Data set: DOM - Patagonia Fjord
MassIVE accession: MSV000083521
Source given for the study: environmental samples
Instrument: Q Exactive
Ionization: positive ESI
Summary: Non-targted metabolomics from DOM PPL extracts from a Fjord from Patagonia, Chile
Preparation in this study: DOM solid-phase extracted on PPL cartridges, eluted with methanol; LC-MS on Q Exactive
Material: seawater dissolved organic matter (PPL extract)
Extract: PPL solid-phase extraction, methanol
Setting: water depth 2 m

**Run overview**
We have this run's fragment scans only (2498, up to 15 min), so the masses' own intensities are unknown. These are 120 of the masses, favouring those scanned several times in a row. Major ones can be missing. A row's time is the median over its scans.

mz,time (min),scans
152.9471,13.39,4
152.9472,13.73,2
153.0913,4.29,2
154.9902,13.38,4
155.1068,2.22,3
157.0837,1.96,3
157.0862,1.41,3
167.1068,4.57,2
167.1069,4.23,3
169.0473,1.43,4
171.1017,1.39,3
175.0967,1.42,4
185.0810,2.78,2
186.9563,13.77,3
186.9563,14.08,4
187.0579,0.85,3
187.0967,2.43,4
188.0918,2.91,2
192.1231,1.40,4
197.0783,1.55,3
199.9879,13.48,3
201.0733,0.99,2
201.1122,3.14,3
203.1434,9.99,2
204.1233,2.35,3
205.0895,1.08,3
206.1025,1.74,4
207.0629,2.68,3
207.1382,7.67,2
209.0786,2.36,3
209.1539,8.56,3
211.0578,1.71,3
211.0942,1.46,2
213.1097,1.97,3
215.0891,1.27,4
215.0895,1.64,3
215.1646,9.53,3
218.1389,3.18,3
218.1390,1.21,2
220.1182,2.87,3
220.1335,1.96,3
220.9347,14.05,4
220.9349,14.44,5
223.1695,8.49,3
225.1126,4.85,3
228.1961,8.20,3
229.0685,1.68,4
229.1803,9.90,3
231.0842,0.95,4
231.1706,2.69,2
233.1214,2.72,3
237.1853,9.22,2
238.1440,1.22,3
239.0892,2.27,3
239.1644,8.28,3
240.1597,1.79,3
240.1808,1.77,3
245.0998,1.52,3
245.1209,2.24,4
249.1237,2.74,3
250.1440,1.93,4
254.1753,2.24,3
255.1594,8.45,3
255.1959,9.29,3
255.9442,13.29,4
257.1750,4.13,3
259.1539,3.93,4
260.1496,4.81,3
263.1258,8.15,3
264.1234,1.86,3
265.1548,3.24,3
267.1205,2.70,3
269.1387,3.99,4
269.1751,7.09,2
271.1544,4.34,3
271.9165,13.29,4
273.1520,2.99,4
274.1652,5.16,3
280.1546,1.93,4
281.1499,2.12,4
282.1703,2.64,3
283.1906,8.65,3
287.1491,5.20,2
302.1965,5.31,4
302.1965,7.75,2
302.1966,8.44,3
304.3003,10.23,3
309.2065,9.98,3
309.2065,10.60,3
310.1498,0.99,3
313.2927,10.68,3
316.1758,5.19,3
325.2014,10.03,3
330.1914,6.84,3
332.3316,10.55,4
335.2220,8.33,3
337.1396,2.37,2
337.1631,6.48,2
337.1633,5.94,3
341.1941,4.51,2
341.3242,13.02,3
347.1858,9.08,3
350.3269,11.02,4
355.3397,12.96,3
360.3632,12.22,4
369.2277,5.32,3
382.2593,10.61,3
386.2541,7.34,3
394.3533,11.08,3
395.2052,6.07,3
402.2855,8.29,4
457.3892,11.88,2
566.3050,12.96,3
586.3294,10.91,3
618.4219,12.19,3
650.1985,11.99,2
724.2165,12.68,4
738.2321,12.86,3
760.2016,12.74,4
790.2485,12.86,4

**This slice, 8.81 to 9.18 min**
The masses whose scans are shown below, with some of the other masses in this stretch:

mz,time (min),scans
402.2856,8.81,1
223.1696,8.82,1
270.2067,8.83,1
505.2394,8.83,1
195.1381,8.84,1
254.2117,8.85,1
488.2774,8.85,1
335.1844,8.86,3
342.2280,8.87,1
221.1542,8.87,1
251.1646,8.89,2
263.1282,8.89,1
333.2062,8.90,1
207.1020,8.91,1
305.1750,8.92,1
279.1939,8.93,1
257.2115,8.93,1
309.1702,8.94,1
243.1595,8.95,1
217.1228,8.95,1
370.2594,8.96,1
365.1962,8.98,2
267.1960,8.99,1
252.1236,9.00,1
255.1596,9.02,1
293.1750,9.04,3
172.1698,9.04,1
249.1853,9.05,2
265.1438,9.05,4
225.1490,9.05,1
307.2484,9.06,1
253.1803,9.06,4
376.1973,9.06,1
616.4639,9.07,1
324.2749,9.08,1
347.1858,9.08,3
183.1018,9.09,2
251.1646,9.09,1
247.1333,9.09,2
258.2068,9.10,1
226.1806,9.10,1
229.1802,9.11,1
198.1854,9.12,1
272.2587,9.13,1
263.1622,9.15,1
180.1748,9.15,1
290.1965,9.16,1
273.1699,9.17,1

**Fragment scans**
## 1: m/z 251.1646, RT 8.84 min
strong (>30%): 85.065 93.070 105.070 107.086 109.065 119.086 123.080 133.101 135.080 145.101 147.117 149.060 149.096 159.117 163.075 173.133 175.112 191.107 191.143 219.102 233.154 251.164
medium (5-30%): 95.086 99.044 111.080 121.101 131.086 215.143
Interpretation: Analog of 1,7,7-Trimethyl-1,2,3,3a,5a,6,7,8-Octahydrocyclopenta[c]pentalene-4-Carboxylic Acid (CC1CCC2C(C(=O)O)=CC3CC(C)(C)CC132); mass difference +15.9949, +O. (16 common, 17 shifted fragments) That gives C15H22O3 ([M+H]+). The link is tentative.
Peaks: m/z 85.065 C5H9O+; m/z 93.070 C7H9+; m/z 95.086 C7H11+; m/z 105.070 C8H9+; m/z 107.086 C8H11+; m/z 109.065 C7H9O+; m/z 111.080 C7H11O+; m/z 119.086 C9H11+; m/z 131.086 C10H11+; m/z 145.101 C11H13+; m/z 147.117 C11H15+; m/z 149.060 C9H9O2+; m/z 159.117 C12H15+; m/z 163.075 C10H11O2+; m/z 175.112 C12H15O+; m/z 191.107 C12H15O2+; m/z 191.143 C13H19O+; m/z 215.143 C15H19O+; m/z 233.154 C15H21O2+; m/z 251.164 C15H23O3+ (precursor)

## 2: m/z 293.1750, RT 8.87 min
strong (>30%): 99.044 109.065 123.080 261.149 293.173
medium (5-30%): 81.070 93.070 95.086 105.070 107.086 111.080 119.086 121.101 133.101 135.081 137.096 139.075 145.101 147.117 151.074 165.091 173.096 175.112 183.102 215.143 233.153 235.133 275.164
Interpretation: Composition C17H25O4+; not identified further.
Peaks: m/z 81.070 C6H9+; m/z 93.070 C7H9+; m/z 95.086 C7H11+; m/z 99.044 C5H7O2+; m/z 105.070 C8H9+; m/z 107.086 C8H11+; m/z 109.065 C7H9O+; m/z 111.080 C7H11O+; m/z 119.086 C9H11+; m/z 137.096 C9H13O+; m/z 139.075 C8H11O2+; m/z 145.101 C11H13+; m/z 147.117 C11H15+; m/z 165.091 C10H13O2+; m/z 173.096 C12H13O+; m/z 175.112 C12H15O+; m/z 183.102 C10H15O3+; m/z 215.143 C15H19O+; m/z 233.153 C15H21O2+; m/z 235.133 C14H19O3+; m/z 261.149 C16H21O3+; m/z 275.164 C17H23O3+; m/z 293.173 C17H25O4+ (precursor)

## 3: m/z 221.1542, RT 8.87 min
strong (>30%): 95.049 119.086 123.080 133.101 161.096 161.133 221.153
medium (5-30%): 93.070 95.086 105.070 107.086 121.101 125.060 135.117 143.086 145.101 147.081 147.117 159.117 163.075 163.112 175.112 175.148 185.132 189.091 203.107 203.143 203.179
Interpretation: Composition C14H21O2+; not identified further. May be an in-source fragment.
Peaks: m/z 93.070 C7H9+; m/z 95.049 C6H7O+; m/z 95.086 C7H11+; m/z 105.070 C8H9+; m/z 107.086 C8H11+; m/z 119.086 C9H11+; m/z 125.060 C7H9O2+; m/z 135.117 C10H15+; m/z 143.086 C11H11+; m/z 145.101 C11H13+; m/z 147.081 C10H11O+; m/z 147.117 C11H15+; m/z 159.117 C12H15+; m/z 161.096 C11H13O+; m/z 161.133 C12H17+; m/z 163.075 C10H11O2+; m/z 163.112 C11H15O+; m/z 175.112 C12H15O+; m/z 175.148 C13H19+; m/z 185.132 C14H17+; m/z 203.143 C14H19O+; m/z 221.153 C14H21O2+ (precursor)

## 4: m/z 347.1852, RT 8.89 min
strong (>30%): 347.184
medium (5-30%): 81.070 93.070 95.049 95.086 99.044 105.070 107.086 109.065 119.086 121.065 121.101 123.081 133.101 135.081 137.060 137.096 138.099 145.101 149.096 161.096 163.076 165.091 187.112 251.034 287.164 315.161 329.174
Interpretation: Ion formula probably C20H27O5+.
Peaks: m/z 81.070 C6H9+; m/z 93.070 C7H9+; m/z 95.049 C6H7O+; m/z 95.086 C7H11+; m/z 99.044 C5H7O2+; m/z 105.070 C8H9+; m/z 107.086 C8H11+; m/z 109.065 C7H9O+; m/z 119.086 C9H11+; m/z 121.065 C8H9O+; m/z 137.060 C8H9O2+; m/z 137.096 C9H13O+; m/z 145.101 C11H13+; m/z 161.096 C11H13O+; m/z 163.076 C10H11O2+; m/z 165.091 C10H13O2+; m/z 187.112 C13H15O+; m/z 287.164 C18H23O3+; m/z 329.174 C20H25O4+; m/z 347.184 C20H27O5+ (precursor)

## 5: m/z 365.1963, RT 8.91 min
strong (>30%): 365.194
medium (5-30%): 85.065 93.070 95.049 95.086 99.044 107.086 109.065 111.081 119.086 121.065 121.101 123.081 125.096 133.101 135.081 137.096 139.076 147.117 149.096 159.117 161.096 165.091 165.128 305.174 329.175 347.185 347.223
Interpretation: Composition C20H29O6+; not identified further.
Peaks: m/z 85.065 C5H9O+; m/z 93.070 C7H9+; m/z 95.049 C6H7O+; m/z 95.086 C7H11+; m/z 99.044 C5H7O2+; m/z 107.086 C8H11+; m/z 109.065 C7H9O+; m/z 111.081 C7H11O+; m/z 119.086 C9H11+; m/z 121.065 C8H9O+; m/z 125.096 C8H13O+; m/z 137.096 C9H13O+; m/z 139.076 C8H11O2+; m/z 147.117 C11H15+; m/z 159.117 C12H15+; m/z 161.096 C11H13O+; m/z 165.091 C10H13O2+; m/z 165.128 C11H17O+; m/z 329.175 C20H25O4+; m/z 347.185 C20H27O5+; m/z 365.194 C20H29O6+ (precursor)

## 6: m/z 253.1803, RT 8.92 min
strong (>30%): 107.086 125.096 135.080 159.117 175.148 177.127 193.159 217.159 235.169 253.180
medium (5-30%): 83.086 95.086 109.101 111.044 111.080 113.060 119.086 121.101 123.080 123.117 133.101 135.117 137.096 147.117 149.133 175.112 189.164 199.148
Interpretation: Composition C15H25O3+; not identified further.
Peaks: m/z 83.086 C6H11+; m/z 95.086 C7H11+; m/z 107.086 C8H11+; m/z 109.101 C8H13+; m/z 111.044 C6H7O2+; m/z 111.080 C7H11O+; m/z 113.060 C6H9O2+; m/z 119.086 C9H11+; m/z 123.117 C9H15+; m/z 125.096 C8H13O+; m/z 135.117 C10H15+; m/z 137.096 C9H13O+; m/z 147.117 C11H15+; m/z 149.133 C11H17+; m/z 159.117 C12H15+; m/z 175.112 C12H15O+; m/z 175.148 C13H19+; m/z 177.127 C12H17O+; m/z 189.164 C14H21+; m/z 193.159 C13H21O+; m/z 199.148 C15H19+; m/z 217.159 C15H21O+; m/z 235.169 C15H23O2+; m/z 253.180 C15H25O3+ (precursor)

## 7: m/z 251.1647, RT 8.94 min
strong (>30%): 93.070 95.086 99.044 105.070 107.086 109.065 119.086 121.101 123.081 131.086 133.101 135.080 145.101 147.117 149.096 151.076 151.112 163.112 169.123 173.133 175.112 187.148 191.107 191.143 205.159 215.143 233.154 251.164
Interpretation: Composition C15H23O3+; not identified further.
Peaks: m/z 93.070 C7H9+; m/z 95.086 C7H11+; m/z 99.044 C5H7O2+; m/z 105.070 C8H9+; m/z 107.086 C8H11+; m/z 109.065 C7H9O+; m/z 119.086 C9H11+; m/z 131.086 C10H11+; m/z 145.101 C11H13+; m/z 147.117 C11H15+; m/z 151.076 C9H11O2+; m/z 151.112 C10H15O+; m/z 163.112 C11H15O+; m/z 169.123 C10H17O2+; m/z 173.133 C13H17+; m/z 175.112 C12H15O+; m/z 187.148 C14H19+; m/z 191.107 C12H15O2+; m/z 191.143 C13H19O+; m/z 205.159 C14H21O+; m/z 215.143 C15H19O+; m/z 233.154 C15H21O2+; m/z 251.164 C15H23O3+ (precursor)

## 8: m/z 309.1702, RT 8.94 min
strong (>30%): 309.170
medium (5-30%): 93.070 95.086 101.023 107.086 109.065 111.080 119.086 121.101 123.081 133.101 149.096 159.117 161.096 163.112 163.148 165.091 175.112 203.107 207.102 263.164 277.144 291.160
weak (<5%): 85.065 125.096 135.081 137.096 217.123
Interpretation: Composition C17H25O5+; not identified further.
Peaks: m/z 85.065 C5H9O+; m/z 93.070 C7H9+; m/z 95.086 C7H11+; m/z 101.023 C4H5O3+; m/z 107.086 C8H11+; m/z 109.065 C7H9O+; m/z 111.080 C7H11O+; m/z 119.086 C9H11+; m/z 125.096 C8H13O+; m/z 137.096 C9H13O+; m/z 159.117 C12H15+; m/z 161.096 C11H13O+; m/z 163.112 C11H15O+; m/z 163.148 C12H19+; m/z 165.091 C10H13O2+; m/z 175.112 C12H15O+; m/z 203.107 C13H15O2+; m/z 207.102 C12H15O3+; m/z 217.123 C14H17O2+; m/z 263.164 C16H23O3+; m/z 277.144 C16H21O4+; m/z 291.160 C17H23O4+; m/z 309.170 C17H25O5+ (precursor)

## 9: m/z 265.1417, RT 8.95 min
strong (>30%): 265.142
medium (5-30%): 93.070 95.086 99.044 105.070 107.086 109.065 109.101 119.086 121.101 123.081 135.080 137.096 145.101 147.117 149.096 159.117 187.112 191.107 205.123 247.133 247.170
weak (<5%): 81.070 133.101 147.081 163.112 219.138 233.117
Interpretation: Tentatively the lipid FA 12:2;O2 methyl ester (C13H22O4, [M+Na]+). Another ion of the same compound would help confirm this.
Peaks: m/z 81.070 C6H9+; m/z 93.070 C7H9+; m/z 95.086 C7H11+; m/z 99.044 C5H7O2+; m/z 105.070 C8H9+; m/z 107.086 C8H11+; m/z 109.065 C7H9O+; m/z 109.101 C8H13+; m/z 119.086 C9H11+; m/z 137.096 C9H13O+; m/z 145.101 C11H13+; m/z 147.081 C10H11O+; m/z 147.117 C11H15+; m/z 159.117 C12H15+; m/z 163.112 C11H15O+; m/z 187.112 C13H15O+; m/z 191.107 C12H15O2+; m/z 205.123 C13H17O2+; m/z 265.142 C13H22NaO4+ (precursor)

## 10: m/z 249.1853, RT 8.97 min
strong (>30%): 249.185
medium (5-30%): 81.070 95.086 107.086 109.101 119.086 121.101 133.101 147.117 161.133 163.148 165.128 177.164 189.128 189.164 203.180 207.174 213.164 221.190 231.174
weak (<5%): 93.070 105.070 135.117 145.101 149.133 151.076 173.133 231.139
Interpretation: Composition C16H25O2+; not identified further.
Peaks: m/z 81.070 C6H9+; m/z 93.070 C7H9+; m/z 95.086 C7H11+; m/z 105.070 C8H9+; m/z 107.086 C8H11+; m/z 109.101 C8H13+; m/z 119.086 C9H11+; m/z 135.117 C10H15+; m/z 145.101 C11H13+; m/z 147.117 C11H15+; m/z 149.133 C11H17+; m/z 151.076 C9H11O2+; m/z 161.133 C12H17+; m/z 163.148 C12H19+; m/z 165.128 C11H17O+; m/z 173.133 C13H17+; m/z 177.164 C13H21+; m/z 189.128 C13H17O+; m/z 189.164 C14H21+; m/z 203.180 C15H23+; m/z 207.174 C14H23O+; m/z 213.164 C16H21+; m/z 221.190 C15H25O+; m/z 231.174 C16H23O+; m/z 249.185 C16H25O2+ (precursor)

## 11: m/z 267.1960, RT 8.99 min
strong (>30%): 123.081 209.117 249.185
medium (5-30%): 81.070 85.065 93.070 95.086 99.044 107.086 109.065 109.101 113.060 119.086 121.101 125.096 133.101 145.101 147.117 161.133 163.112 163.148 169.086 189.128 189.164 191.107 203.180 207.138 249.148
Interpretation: Composition C16H27O3+; not identified further. This scan alone may not settle the call.
Peaks: m/z 81.070 C6H9+; m/z 85.065 C5H9O+; m/z 93.070 C7H9+; m/z 95.086 C7H11+; m/z 99.044 C5H7O2+; m/z 107.086 C8H11+; m/z 109.065 C7H9O+; m/z 109.101 C8H13+; m/z 113.060 C6H9O2+; m/z 119.086 C9H11+; m/z 125.096 C8H13O+; m/z 145.101 C11H13+; m/z 147.117 C11H15+; m/z 161.133 C12H17+; m/z 163.112 C11H15O+; m/z 163.148 C12H19+; m/z 169.086 C9H13O3+; m/z 189.128 C13H17O+; m/z 189.164 C14H21+; m/z 203.180 C15H23+; m/z 207.138 C13H19O2+; m/z 209.117 C12H17O3+; m/z 249.185 C16H25O2+

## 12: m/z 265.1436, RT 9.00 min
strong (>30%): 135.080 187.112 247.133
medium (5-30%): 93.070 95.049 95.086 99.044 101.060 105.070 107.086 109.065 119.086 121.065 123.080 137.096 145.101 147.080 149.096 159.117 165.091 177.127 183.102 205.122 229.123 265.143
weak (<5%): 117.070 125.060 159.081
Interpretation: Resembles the [M+H]+ spectrum of Rupestonic acid (C=C(C(=O)O)C1CCC(C)C2CC(=O)C(C)=C2C1, m/z 249.1485); the precursor differs by +O. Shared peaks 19, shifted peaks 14. Formula C15H20O4, [M+H]+. The link is tentative.
Peaks: m/z 93.070 C7H9+; m/z 95.049 C6H7O+; m/z 95.086 C7H11+; m/z 99.044 C5H7O2+; m/z 105.070 C8H9+; m/z 107.086 C8H11+; m/z 109.065 C7H9O+; m/z 117.070 C9H9+; m/z 119.086 C9H11+; m/z 121.065 C8H9O+; m/z 125.060 C7H9O2+; m/z 145.101 C11H13+; m/z 147.080 C10H11O+; m/z 159.081 C11H11O+; m/z 159.117 C12H15+; m/z 177.127 C12H17O+; m/z 187.112 C13H15O+; m/z 205.122 C13H17O2+; m/z 229.123 C15H17O2+; m/z 247.133 C15H19O3+; m/z 265.143 C15H21O4+ (precursor)

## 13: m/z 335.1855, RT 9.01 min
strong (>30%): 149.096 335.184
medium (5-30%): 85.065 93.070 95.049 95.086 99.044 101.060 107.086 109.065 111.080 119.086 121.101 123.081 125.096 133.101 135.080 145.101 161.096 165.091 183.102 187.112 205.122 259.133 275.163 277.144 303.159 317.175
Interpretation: Composition C19H27O5+; not identified further.
Peaks: m/z 85.065 C5H9O+; m/z 93.070 C7H9+; m/z 95.049 C6H7O+; m/z 95.086 C7H11+; m/z 99.044 C5H7O2+; m/z 101.060 C5H9O2+; m/z 107.086 C8H11+; m/z 109.065 C7H9O+; m/z 111.080 C7H11O+; m/z 119.086 C9H11+; m/z 125.096 C8H13O+; m/z 145.101 C11H13+; m/z 161.096 C11H13O+; m/z 165.091 C10H13O2+; m/z 183.102 C10H15O3+; m/z 187.112 C13H15O+; m/z 205.122 C13H17O2+; m/z 259.133 C16H19O3+; m/z 277.144 C16H21O4+; m/z 303.159 C18H23O4+; m/z 317.175 C19H25O4+; m/z 335.184 C19H27O5+ (precursor)

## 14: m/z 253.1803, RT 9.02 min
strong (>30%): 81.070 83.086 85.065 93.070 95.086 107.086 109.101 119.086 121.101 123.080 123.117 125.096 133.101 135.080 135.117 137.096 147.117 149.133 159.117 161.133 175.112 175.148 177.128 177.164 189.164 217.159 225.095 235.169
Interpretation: Composition C15H25O3+; not identified further.
Peaks: m/z 81.070 C6H9+; m/z 83.086 C6H11+; m/z 85.065 C5H9O+; m/z 93.070 C7H9+; m/z 95.086 C7H11+; m/z 107.086 C8H11+; m/z 109.101 C8H13+; m/z 119.086 C9H11+; m/z 123.117 C9H15+; m/z 125.096 C8H13O+; m/z 135.117 C10H15+; m/z 137.096 C9H13O+; m/z 147.117 C11H15+; m/z 149.133 C11H17+; m/z 159.117 C12H15+; m/z 161.133 C12H17+; m/z 175.112 C12H15O+; m/z 175.148 C13H19+; m/z 177.128 C12H17O+; m/z 177.164 C13H21+; m/z 189.164 C14H21+; m/z 217.159 C15H21O+; m/z 235.169 C15H23O2+

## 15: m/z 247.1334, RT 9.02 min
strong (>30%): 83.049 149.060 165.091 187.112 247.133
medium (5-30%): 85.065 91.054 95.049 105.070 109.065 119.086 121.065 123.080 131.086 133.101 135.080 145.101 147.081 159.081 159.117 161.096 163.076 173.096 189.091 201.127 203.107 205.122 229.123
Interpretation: Composition C15H19O3+; not identified further.
Peaks: m/z 83.049 C5H7O+; m/z 85.065 C5H9O+; m/z 91.054 C7H7+; m/z 95.049 C6H7O+; m/z 105.070 C8H9+; m/z 109.065 C7H9O+; m/z 119.086 C9H11+; m/z 121.065 C8H9O+; m/z 131.086 C10H11+; m/z 145.101 C11H13+; m/z 147.081 C10H11O+; m/z 149.060 C9H9O2+; m/z 159.081 C11H11O+; m/z 159.117 C12H15+; m/z 161.096 C11H13O+; m/z 163.076 C10H11O2+; m/z 165.091 C10H13O2+; m/z 173.096 C12H13O+; m/z 187.112 C13H15O+; m/z 189.091 C12H13O2+; m/z 201.127 C14H17O+; m/z 203.107 C13H15O2+; m/z 205.122 C13H17O2+; m/z 229.123 C15H17O2+; m/z 247.133 C15H19O3+ (precursor)

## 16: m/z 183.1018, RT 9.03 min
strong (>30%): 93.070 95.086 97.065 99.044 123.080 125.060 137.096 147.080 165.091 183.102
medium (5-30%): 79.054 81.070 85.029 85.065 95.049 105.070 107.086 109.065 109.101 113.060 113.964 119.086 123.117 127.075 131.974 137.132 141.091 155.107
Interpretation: Composition C10H15O3+; not identified further.
Peaks: m/z 79.054 C6H7+; m/z 81.070 C6H9+; m/z 85.029 C4H5O2+; m/z 85.065 C5H9O+; m/z 93.070 C7H9+; m/z 95.049 C6H7O+; m/z 95.086 C7H11+; m/z 97.065 C6H9O+; m/z 99.044 C5H7O2+; m/z 105.070 C8H9+; m/z 107.086 C8H11+; m/z 109.065 C7H9O+; m/z 109.101 C8H13+; m/z 113.060 C6H9O2+; m/z 119.086 C9H11+; m/z 125.060 C7H9O2+; m/z 127.075 C7H11O2+; m/z 137.096 C9H13O+; m/z 141.091 C8H13O2+; m/z 147.080 C10H11O+; m/z 155.107 C9H15O2+; m/z 165.091 C10H13O2+; m/z 183.102 C10H15O3+ (precursor)

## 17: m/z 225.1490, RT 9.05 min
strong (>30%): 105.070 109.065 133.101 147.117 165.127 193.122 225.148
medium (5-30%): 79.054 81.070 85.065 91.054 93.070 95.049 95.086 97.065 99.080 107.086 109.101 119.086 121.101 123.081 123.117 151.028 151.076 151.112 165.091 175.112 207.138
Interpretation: C13H21O3+; most likely C13H20O3 as [M+H]+. No structure assigned.
Possible structures for C13H20O3 [M+H]+ (probability): 0.21 Methyl jasmonate, CCC=CCC1C(=O)CCC1CC(=O)OC; 0.79 other
Peaks: m/z 79.054 C6H7+; m/z 81.070 C6H9+; m/z 85.065 C5H9O+; m/z 91.054 C7H7+; m/z 93.070 C7H9+; m/z 95.049 C6H7O+; m/z 95.086 C7H11+; m/z 97.065 C6H9O+; m/z 99.080 C6H11O+; m/z 105.070 C8H9+; m/z 107.086 C8H11+; m/z 109.065 C7H9O+; m/z 109.101 C8H13+; m/z 119.086 C9H11+; m/z 123.117 C9H15+; m/z 147.117 C11H15+; m/z 151.076 C9H11O2+; m/z 151.112 C10H15O+; m/z 165.091 C10H13O2+; m/z 165.127 C11H17O+; m/z 175.112 C12H15O+; m/z 193.122 C12H17O2+; m/z 207.138 C13H19O2+; m/z 225.148 C13H21O3+ (precursor)

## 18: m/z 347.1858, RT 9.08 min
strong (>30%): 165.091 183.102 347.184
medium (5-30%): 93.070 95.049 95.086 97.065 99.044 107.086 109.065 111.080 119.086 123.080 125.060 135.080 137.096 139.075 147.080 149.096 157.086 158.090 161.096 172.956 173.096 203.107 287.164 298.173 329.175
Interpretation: Composition C20H27O5+; not identified further.
Peaks: m/z 93.070 C7H9+; m/z 95.049 C6H7O+; m/z 95.086 C7H11+; m/z 97.065 C6H9O+; m/z 99.044 C5H7O2+; m/z 107.086 C8H11+; m/z 109.065 C7H9O+; m/z 111.080 C7H11O+; m/z 119.086 C9H11+; m/z 125.060 C7H9O2+; m/z 137.096 C9H13O+; m/z 139.075 C8H11O2+; m/z 147.080 C10H11O+; m/z 157.086 C8H13O3+; m/z 161.096 C11H13O+; m/z 165.091 C10H13O2+; m/z 173.096 C12H13O+; m/z 183.102 C10H15O3+; m/z 203.107 C13H15O2+; m/z 287.164 C18H23O3+; m/z 329.175 C20H25O4+; m/z 347.184 C20H27O5+ (precursor)

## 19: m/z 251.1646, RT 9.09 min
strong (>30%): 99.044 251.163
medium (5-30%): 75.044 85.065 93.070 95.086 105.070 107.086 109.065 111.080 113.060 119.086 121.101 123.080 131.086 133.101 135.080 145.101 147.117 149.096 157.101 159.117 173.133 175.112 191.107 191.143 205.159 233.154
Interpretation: Composition C15H23O3+; not identified further.
Peaks: m/z 75.044 C3H7O2+; m/z 85.065 C5H9O+; m/z 93.070 C7H9+; m/z 95.086 C7H11+; m/z 99.044 C5H7O2+; m/z 105.070 C8H9+; m/z 107.086 C8H11+; m/z 109.065 C7H9O+; m/z 111.080 C7H11O+; m/z 113.060 C6H9O2+; m/z 119.086 C9H11+; m/z 131.086 C10H11+; m/z 145.101 C11H13+; m/z 147.117 C11H15+; m/z 157.101 C12H13+; m/z 159.117 C12H15+; m/z 173.133 C13H17+; m/z 175.112 C12H15O+; m/z 191.107 C12H15O2+; m/z 191.143 C13H19O+; m/z 205.159 C14H21O+; m/z 233.154 C15H21O2+; m/z 251.163 C15H23O3+ (precursor)

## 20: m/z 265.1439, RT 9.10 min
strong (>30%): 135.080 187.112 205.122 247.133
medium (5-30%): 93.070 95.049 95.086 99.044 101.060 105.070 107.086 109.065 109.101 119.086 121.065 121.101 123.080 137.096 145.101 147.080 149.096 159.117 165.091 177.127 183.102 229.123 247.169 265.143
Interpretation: Composition C15H21O4+; not identified further.
Peaks: m/z 93.070 C7H9+; m/z 95.049 C6H7O+; m/z 95.086 C7H11+; m/z 99.044 C5H7O2+; m/z 101.060 C5H9O2+; m/z 105.070 C8H9+; m/z 107.086 C8H11+; m/z 109.065 C7H9O+; m/z 109.101 C8H13+; m/z 119.086 C9H11+; m/z 121.065 C8H9O+; m/z 137.096 C9H13O+; m/z 145.101 C11H13+; m/z 147.080 C10H11O+; m/z 159.117 C12H15+; m/z 165.091 C10H13O2+; m/z 177.127 C12H17O+; m/z 183.102 C10H15O3+; m/z 187.112 C13H15O+; m/z 205.122 C13H17O2+; m/z 229.123 C15H17O2+; m/z 247.133 C15H19O3+; m/z 265.143 C15H21O4+ (precursor)

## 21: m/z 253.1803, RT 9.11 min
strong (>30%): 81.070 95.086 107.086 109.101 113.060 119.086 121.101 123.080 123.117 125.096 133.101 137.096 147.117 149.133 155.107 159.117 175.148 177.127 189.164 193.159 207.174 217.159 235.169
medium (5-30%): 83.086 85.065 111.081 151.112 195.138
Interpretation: Composition C15H25O3+; not identified further.
Peaks: m/z 81.070 C6H9+; m/z 83.086 C6H11+; m/z 85.065 C5H9O+; m/z 95.086 C7H11+; m/z 107.086 C8H11+; m/z 109.101 C8H13+; m/z 111.081 C7H11O+; m/z 113.060 C6H9O2+; m/z 119.086 C9H11+; m/z 123.117 C9H15+; m/z 125.096 C8H13O+; m/z 137.096 C9H13O+; m/z 147.117 C11H15+; m/z 149.133 C11H17+; m/z 151.112 C10H15O+; m/z 155.107 C9H15O2+; m/z 159.117 C12H15+; m/z 175.148 C13H19+; m/z 177.127 C12H17O+; m/z 189.164 C14H21+; m/z 193.159 C13H21O+; m/z 195.138 C12H19O2+; m/z 207.174 C14H23O+; m/z 217.159 C15H21O+; m/z 235.169 C15H23O2+

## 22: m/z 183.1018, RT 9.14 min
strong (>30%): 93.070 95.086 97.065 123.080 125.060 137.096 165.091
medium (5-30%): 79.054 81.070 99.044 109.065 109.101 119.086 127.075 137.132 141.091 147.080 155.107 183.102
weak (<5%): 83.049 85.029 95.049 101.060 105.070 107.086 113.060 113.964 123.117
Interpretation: Composition C10H15O3+; not identified further.
Peaks: m/z 79.054 C6H7+; m/z 81.070 C6H9+; m/z 93.070 C7H9+; m/z 95.086 C7H11+; m/z 97.065 C6H9O+; m/z 99.044 C5H7O2+; m/z 101.060 C5H9O2+; m/z 105.070 C8H9+; m/z 107.086 C8H11+; m/z 109.065 C7H9O+; m/z 109.101 C8H13+; m/z 113.060 C6H9O2+; m/z 119.086 C9H11+; m/z 125.060 C7H9O2+; m/z 127.075 C7H11O2+; m/z 137.096 C9H13O+; m/z 141.091 C8H13O2+; m/z 147.080 C10H11O+; m/z 155.107 C9H15O2+; m/z 165.091 C10H13O2+; m/z 183.102 C10H15O3+ (precursor)

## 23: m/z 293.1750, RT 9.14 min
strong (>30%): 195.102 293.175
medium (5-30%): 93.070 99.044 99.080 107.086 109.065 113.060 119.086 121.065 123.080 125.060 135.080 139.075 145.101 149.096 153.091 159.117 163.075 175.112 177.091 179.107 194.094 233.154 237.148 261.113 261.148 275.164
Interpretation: Composition C17H25O4+; not identified further.
Peaks: m/z 93.070 C7H9+; m/z 99.044 C5H7O2+; m/z 99.080 C6H11O+; m/z 107.086 C8H11+; m/z 109.065 C7H9O+; m/z 113.060 C6H9O2+; m/z 119.086 C9H11+; m/z 121.065 C8H9O+; m/z 125.060 C7H9O2+; m/z 139.075 C8H11O2+; m/z 145.101 C11H13+; m/z 153.091 C9H13O2+; m/z 159.117 C12H15+; m/z 163.075 C10H11O2+; m/z 175.112 C12H15O+; m/z 177.091 C11H13O2+; m/z 179.107 C11H15O2+; m/z 195.102 C11H15O3+; m/z 233.154 C15H21O2+; m/z 237.148 C14H21O3+; m/z 261.148 C16H21O3+; m/z 275.164 C17H23O3+; m/z 293.175 C17H25O4+ (precursor)

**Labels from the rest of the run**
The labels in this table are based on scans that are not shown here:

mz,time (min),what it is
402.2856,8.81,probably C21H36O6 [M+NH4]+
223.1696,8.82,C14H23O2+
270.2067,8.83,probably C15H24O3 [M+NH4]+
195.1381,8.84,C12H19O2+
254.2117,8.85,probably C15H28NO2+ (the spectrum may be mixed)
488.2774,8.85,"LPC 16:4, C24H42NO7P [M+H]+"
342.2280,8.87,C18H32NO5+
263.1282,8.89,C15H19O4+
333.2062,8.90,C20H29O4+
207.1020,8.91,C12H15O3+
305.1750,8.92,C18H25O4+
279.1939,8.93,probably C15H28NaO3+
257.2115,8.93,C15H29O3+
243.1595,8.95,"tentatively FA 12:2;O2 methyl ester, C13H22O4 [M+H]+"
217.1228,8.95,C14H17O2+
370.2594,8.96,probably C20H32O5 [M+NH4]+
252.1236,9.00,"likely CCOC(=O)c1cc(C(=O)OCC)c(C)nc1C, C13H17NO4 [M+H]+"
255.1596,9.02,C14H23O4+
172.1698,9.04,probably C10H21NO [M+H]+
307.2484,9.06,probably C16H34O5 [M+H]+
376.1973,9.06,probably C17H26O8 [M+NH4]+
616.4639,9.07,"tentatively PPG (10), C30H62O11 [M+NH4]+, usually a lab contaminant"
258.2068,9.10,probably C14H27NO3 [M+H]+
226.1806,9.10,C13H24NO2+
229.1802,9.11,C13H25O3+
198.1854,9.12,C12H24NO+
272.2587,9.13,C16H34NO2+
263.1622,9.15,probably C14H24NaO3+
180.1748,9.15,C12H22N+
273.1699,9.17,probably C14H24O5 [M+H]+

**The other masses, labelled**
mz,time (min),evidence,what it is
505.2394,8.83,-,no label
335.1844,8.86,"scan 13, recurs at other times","C19H27O5+ (perhaps background, or a peak's tail)"
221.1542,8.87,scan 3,C14H21O2+
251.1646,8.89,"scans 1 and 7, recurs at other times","probably C15H22O3 [M+H]+ (perhaps background, or a peak's tail)"
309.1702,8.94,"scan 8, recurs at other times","C17H25O5+ (perhaps background, or a peak's tail)"
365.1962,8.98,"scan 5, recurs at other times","C20H29O6+ (perhaps background, or a peak's tail)"
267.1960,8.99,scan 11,probably C16H27O3+
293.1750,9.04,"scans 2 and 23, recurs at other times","C17H25O4+ (perhaps background, or a peak's tail)"
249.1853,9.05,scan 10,C16H25O2+
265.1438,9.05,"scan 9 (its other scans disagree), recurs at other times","tentatively FA 12:2;O2 methyl ester, C13H22O4 [M+Na]+ (perhaps background, or a peak's tail)"
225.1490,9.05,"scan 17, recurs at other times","probably C13H20O3 [M+H]+ (perhaps background, or a peak's tail)"
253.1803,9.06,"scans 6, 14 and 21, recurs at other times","C15H25O3+ (perhaps background, or a peak's tail)"
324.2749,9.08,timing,probably [M+NH4]+ of the molecule that gives 307.2484 (C16H34O5)
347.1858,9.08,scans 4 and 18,tentatively C20H27O5+
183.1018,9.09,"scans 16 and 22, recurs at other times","C10H15O3+ (perhaps background, or a peak's tail)"
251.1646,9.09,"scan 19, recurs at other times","C15H23O3+ (perhaps background, or a peak's tail)"
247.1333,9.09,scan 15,C15H19O3+
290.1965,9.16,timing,probably [M+NH4]+ of the molecule that gives 273.1699 (C14H24O5)

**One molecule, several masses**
- At 9.06 min, 2 masses probably come from one molecule, C16H34O5: 307.2484 [M+H]+ and 324.2749 [M+NH4]+.
- At 9.17 min, 2 masses probably come from one molecule, C14H24O5: 273.1699 [M+H]+ and 290.1965 [M+NH4]+.